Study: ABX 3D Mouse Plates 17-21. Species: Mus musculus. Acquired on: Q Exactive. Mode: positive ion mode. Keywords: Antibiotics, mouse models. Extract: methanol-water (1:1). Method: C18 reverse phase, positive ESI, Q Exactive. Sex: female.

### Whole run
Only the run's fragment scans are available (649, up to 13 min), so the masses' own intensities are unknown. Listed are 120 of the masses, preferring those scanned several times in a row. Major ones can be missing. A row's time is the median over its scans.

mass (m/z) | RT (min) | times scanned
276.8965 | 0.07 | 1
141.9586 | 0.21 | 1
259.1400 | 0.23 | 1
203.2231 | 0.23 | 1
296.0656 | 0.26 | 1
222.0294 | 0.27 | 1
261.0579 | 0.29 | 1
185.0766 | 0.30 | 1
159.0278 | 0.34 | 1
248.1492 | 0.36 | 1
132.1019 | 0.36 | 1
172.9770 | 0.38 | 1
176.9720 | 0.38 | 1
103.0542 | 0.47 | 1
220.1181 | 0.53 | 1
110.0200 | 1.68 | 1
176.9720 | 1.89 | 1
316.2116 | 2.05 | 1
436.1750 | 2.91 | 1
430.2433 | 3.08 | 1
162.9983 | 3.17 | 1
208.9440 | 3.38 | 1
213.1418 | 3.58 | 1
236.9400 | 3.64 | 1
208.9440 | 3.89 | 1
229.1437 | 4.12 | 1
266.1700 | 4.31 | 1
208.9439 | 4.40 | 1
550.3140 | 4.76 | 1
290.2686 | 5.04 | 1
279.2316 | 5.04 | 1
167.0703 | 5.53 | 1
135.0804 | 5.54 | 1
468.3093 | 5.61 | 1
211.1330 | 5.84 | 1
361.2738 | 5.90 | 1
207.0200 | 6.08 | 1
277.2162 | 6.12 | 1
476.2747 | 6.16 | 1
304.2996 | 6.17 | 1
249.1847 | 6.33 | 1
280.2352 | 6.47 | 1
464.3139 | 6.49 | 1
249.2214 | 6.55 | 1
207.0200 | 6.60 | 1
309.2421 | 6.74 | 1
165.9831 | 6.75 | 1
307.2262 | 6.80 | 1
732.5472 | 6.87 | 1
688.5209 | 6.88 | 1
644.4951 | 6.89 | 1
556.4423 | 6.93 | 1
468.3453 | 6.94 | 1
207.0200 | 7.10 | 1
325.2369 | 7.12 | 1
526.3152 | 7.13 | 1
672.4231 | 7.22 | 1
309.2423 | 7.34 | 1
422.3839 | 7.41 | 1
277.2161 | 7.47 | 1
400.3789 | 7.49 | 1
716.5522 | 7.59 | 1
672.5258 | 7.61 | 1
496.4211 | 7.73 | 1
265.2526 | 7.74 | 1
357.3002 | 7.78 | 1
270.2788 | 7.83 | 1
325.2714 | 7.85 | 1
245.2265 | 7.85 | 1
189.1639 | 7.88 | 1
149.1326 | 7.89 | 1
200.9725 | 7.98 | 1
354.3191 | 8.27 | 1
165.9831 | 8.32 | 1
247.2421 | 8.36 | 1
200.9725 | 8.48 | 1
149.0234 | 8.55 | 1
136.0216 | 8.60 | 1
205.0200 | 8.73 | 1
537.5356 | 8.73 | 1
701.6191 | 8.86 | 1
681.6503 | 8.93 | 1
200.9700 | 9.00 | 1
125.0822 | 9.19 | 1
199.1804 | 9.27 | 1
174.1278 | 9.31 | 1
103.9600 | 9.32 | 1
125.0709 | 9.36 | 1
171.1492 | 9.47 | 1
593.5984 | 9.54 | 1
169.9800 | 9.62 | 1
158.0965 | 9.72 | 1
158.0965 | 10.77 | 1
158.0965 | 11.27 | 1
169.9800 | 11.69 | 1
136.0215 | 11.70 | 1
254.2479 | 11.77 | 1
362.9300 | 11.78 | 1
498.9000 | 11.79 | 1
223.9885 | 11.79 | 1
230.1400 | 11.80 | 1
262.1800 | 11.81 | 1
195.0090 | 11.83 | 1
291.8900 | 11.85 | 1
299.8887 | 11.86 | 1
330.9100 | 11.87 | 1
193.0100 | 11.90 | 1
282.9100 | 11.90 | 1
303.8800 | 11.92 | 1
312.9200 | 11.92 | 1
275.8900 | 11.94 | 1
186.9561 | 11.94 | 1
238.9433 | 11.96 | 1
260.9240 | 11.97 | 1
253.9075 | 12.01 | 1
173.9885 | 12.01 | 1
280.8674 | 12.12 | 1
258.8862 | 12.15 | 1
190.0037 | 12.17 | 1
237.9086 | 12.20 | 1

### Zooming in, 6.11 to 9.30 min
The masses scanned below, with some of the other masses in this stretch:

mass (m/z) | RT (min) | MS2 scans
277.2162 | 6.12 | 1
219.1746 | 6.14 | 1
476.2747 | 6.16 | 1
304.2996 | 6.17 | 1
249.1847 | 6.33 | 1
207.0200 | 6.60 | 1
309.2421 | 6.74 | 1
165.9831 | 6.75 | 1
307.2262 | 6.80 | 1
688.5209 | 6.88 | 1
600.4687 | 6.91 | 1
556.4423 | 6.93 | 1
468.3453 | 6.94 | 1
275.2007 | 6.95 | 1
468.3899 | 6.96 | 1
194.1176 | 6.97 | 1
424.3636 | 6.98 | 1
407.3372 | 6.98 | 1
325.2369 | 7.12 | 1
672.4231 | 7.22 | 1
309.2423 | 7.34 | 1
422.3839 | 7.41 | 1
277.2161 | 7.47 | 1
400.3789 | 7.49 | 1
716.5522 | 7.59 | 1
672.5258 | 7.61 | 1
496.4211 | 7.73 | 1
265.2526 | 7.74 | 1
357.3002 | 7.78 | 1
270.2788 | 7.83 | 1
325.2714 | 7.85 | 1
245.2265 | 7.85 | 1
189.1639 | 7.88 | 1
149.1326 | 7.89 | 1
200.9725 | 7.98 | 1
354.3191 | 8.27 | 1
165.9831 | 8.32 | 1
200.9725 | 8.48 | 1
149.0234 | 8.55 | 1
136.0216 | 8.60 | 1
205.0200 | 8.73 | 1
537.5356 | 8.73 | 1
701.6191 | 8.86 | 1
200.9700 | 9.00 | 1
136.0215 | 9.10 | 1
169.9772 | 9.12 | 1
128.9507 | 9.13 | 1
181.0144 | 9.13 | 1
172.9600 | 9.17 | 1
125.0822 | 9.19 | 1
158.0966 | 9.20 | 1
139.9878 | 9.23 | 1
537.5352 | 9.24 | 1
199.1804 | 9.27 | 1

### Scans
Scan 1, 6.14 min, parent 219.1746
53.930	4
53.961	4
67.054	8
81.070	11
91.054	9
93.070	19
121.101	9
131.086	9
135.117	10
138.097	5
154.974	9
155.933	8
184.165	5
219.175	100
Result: Ion formula C15H23O+; adduct and structure open.
Fragment ions:
  m/z 67.054 C5H7+
  m/z 81.070 C6H9+
  m/z 91.054 C7H7+
  m/z 93.070 C7H9+
  m/z 121.101 C9H13+ (loss of C6H10O)
  m/z 131.086 C10H11+ (loss of C5H12O)
  m/z 135.117 C10H15+ (loss of C5H8O)
  m/z 219.175 C15H23O+ (precursor)

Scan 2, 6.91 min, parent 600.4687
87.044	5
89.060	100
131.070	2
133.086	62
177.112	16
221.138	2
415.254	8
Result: Likely Polidocanol, CCCCCCCCCCCCOCCOCCOCCOCCOCCOCCOCCOCCOCCO or a close isomer (C30H62O10, [M+NH4]+).
Fragment ions:
  m/z 87.044 C4H7O2+
  m/z 89.060 C4H9O2+
  m/z 133.086 C6H13O3+
  m/z 177.112 C8H17O4+
  m/z 415.254 C18H39O10+

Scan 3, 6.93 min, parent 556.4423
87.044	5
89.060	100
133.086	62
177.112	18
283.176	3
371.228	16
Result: Likely Octaethylene glycol monododecyl ether, CCCCCCCCCCCCOCCOCCOCCOCCOCCOCCOCCOCCO or a close isomer (C28H58O9, [M+NH4]+).
Fragment ions:
  m/z 87.044 C4H7O2+
  m/z 89.060 C4H9O2+
  m/z 133.086 C6H13O3+
  m/z 177.112 C8H17O4+
  m/z 371.228 C16H35O9+

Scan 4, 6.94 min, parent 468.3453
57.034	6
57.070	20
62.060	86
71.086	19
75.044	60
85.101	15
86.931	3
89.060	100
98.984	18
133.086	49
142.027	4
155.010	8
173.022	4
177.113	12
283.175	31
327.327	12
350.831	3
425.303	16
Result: A weak lead: LPE O-18:0, C23H50NO6P, [M+H]+.
Fragment ions:
  m/z 57.034 C3H5O+
  m/z 57.070 C4H9+
  m/z 62.060 C2H8NO+
  m/z 71.086 C5H11+
  m/z 75.044 C3H7O2+
  m/z 85.101 C6H13+
  m/z 98.984 H4O4P+
  m/z 142.027 C2H9NO4P+
  m/z 155.010 C3H8O5P+
  m/z 425.303 C21H46O6P+ (loss of C2H5N)

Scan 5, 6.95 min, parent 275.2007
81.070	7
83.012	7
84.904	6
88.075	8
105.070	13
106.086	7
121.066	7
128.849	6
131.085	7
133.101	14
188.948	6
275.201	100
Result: Likely formula C18H26O2 ([M+H]+, ion C18H27O2+).
Candidates for C18H26O2 [M+H]+, with the chance of each:
  Empenthrin, C#CC(OC(=O)C1C(C=C(C)C)C1(C)C)C(C)=CCC: 0.38
  C=CCC1=C(C)C(OC(=O)C2C(C)(C)C2(C)C)CC1=C: 0.11
  Cinmethylin, Cc1ccccc1COC1CC2(C(C)C)CCC1(C)O2: 0.04
  none of these: 0.47
Fragment ions:
  m/z 81.070 C6H9+
  m/z 105.070 C8H9+
  m/z 121.066 C8H9O+
  m/z 131.085 C10H11+
  m/z 133.101 C10H13+
  m/z 275.201 C18H27O2+ (precursor)

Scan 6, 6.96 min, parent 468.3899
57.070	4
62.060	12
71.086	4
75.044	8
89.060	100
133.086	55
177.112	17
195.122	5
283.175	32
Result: Likely formula C24H50O7 ([M+NH4]+, ion C24H54NO7+).
Candidates for C24H50O7 [M+NH4]+, with the chance of each:
  Hexaethylene glycol monododecyl ether, CCCCCCCCCCCCOCCOCCOCCOCCOCCOCCO: 0.15
  CCCCCCCCCCC(C)OCCOCCOCCOCCOCCOCCO (in silico): 0.05
  CCCCCCCC(CCCC)OCCOCCOCCOCCOCCOCCO: 0.04
  none of these: 0.76
Fragment ions:
  m/z 57.070 C4H9+
  m/z 75.044 C3H7O2+
  m/z 195.122 C8H19O5+
  m/z 283.175 C12H27O7+

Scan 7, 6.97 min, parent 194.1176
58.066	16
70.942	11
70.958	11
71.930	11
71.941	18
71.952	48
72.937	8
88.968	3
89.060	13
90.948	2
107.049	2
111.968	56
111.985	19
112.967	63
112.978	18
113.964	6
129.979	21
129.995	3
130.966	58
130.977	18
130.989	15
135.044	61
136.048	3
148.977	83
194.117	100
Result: Ion formula C11H16NO2+; adduct and structure open. Much of the strong signal is not assigned to this ion.

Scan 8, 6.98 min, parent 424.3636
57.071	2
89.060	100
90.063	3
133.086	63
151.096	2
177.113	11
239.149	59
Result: Likely Laureth-5, CCCCCCCCCCCCOCCOCCOCCOCCOCCO or a close isomer (C22H46O6, [M+NH4]+).
Candidates for C22H46O6 [M+NH4]+, with the chance of each:
  Laureth-5, CCCCCCCCCCCCOCCOCCOCCOCCOCCO: 0.49
  CCCCCCCCCCC(C)OCCOCCOCCOCCOCCO: 0.17
  CCCCCCCCCC(CC)OCCOCCOCCOCCOCCO: 0.09
  CCCCCCCC(CCCC)OCCOCCOCCOCCOCCO: 0.04
  none of these: 0.21
Fragment ions:
  m/z 239.149 C10H23O6+

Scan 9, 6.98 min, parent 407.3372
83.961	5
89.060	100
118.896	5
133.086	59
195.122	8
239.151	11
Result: Comes out with scan 8, and together they fit one molecule, C22H46O6, as [M+NH4]+ there and [M+H]+ here. Likely Laureth-5, CCCCCCCCCCCCOCCOCCOCCOCCOCCO or a close isomer (C22H46O6, [M+H]+).
Fragment ions:
  m/z 195.122 C8H19O5+

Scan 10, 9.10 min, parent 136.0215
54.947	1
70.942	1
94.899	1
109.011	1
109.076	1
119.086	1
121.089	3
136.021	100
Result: Ion formula C7H6NS+; adduct and structure open. A better scan would help confirm this.

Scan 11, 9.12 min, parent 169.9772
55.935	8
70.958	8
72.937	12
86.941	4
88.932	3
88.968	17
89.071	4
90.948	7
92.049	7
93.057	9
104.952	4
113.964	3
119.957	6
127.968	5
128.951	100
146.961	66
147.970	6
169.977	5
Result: Reads as inorganic or metal-containing ion.

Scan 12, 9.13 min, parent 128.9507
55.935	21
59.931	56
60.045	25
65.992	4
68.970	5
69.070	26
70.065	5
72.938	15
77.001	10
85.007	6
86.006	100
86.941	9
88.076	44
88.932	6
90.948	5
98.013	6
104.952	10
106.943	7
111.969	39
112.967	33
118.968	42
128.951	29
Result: Reads as inorganic or metal-containing ion. A better scan would help confirm this.

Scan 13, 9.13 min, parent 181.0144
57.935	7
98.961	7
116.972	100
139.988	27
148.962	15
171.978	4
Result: Reads as inorganic or metal-containing ion.

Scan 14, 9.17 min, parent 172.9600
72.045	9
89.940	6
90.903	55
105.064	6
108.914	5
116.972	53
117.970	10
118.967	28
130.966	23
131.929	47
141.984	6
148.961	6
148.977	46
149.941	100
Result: Reads as inorganic or metal-containing ion.

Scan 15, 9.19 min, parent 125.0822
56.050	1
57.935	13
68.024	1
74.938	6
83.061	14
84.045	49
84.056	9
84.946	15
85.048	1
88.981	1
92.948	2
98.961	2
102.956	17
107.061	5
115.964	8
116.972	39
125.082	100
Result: Formula: undetermined. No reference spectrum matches.

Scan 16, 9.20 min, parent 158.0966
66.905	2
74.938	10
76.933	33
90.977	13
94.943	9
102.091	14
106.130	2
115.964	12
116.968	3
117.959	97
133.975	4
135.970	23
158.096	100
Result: Reads as inorganic or metal-containing ion.

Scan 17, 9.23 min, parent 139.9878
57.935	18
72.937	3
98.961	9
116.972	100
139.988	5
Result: Reads as inorganic or metal-containing ion.

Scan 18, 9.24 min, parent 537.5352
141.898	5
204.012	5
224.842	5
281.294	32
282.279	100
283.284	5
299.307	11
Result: [M+H]+ of C34H68N2O2; a weak lead is N-[2-(hexadecanoylamino)ethyl]hexadecanamide, CCCCCCCCCCCCCCCC(=O)NCCNC(=O)CCCCCCCCCCCCCCC or something close to it. A better scan would help confirm this.
Fragment ions:
  m/z 282.279 C18H36NO+
  m/z 299.307 C18H39N2O+

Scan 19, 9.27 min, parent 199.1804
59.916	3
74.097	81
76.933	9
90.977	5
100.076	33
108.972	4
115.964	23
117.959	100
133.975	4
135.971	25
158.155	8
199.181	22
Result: Likely formula C11H22N2O ([M+H]+, ion C11H23N2O+). Much of the strong signal is not assigned to this ion.

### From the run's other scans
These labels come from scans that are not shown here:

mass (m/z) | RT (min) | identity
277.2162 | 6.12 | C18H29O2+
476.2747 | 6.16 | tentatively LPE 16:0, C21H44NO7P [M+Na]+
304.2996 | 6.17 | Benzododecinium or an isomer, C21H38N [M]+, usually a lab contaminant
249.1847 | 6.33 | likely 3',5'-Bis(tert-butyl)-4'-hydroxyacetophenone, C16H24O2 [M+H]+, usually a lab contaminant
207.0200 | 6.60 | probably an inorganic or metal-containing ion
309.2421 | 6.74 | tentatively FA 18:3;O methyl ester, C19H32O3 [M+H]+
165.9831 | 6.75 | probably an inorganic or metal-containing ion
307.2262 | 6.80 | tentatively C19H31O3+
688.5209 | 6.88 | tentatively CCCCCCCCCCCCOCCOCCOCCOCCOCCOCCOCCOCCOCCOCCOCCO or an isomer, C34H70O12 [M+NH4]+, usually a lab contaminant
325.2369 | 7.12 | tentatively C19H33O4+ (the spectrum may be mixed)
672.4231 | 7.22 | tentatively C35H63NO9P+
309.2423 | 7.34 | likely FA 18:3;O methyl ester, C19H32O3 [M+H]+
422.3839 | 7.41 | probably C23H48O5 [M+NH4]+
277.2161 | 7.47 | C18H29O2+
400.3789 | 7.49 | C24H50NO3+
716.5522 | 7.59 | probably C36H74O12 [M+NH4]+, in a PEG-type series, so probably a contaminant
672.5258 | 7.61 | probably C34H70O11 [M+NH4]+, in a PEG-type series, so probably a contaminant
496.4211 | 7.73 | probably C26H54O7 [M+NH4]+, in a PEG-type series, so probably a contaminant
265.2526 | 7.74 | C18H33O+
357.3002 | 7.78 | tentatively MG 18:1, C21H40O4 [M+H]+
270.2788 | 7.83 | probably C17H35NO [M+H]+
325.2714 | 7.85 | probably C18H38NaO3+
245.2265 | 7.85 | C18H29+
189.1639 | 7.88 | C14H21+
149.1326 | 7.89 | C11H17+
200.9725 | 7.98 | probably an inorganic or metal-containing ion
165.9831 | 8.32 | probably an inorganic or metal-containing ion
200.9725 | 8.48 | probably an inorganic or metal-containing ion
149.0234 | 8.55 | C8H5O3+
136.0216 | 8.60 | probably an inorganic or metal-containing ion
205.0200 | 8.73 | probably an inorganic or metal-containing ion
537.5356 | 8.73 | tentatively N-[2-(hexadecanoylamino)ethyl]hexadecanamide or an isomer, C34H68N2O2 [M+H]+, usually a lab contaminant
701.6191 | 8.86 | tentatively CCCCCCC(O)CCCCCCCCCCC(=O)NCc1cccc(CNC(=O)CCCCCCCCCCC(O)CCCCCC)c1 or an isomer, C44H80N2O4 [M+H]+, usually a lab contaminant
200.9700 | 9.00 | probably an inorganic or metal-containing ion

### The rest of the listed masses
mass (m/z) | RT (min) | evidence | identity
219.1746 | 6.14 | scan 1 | C15H23O+
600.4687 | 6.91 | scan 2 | likely Polidocanol or an isomer, C30H62O10 [M+NH4]+, usually a lab contaminant
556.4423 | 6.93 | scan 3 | likely Octaethylene glycol monododecyl ether or an isomer, C28H58O9 [M+NH4]+, usually a lab contaminant
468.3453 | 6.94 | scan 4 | tentatively LPE O-18:0, C23H50NO6P [M+H]+
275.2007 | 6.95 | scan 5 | probably C18H26O2 [M+H]+
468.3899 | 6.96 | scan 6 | probably C24H50O7 [M+NH4]+, in a PEG-type series, so probably a contaminant
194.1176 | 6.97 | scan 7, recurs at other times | probably C11H16NO2+ (the spectrum may be mixed) (perhaps background, or a peak's tail)
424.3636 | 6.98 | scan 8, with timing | probably [M+NH4]+ of the molecule that gives 407.3372 (likely Laureth-5 or an isomer), usually a lab contaminant
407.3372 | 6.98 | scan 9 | likely Laureth-5 or an isomer, C22H46O6 [M+H]+, usually a lab contaminant
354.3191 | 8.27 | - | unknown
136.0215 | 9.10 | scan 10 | probably C7H6NS+
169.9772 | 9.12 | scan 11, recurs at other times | probably an inorganic or metal-containing ion (perhaps background, or a peak's tail)
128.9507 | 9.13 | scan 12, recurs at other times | probably an inorganic or metal-containing ion (perhaps background, or a peak's tail)
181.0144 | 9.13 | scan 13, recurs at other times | probably an inorganic or metal-containing ion (perhaps background, or a peak's tail)
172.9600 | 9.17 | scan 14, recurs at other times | probably an inorganic or metal-containing ion (perhaps background, or a peak's tail)
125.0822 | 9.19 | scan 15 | unknown
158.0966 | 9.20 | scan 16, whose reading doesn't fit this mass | unknown
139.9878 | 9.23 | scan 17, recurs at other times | probably an inorganic or metal-containing ion (perhaps background, or a peak's tail)
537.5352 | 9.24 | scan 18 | tentatively N-[2-(hexadecanoylamino)ethyl]hexadecanamide or an isomer, C34H68N2O2 [M+H]+, usually a lab contaminant
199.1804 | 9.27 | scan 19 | probably C11H22N2O [M+H]+ (the spectrum may be mixed)

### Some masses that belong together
- At 6.98 min, 2 masses probably come from one molecule, likely Laureth-5 or an isomer (C22H46O6), usually a lab contaminant: 407.3372 [M+H]+ and 424.3636 [M+NH4]+.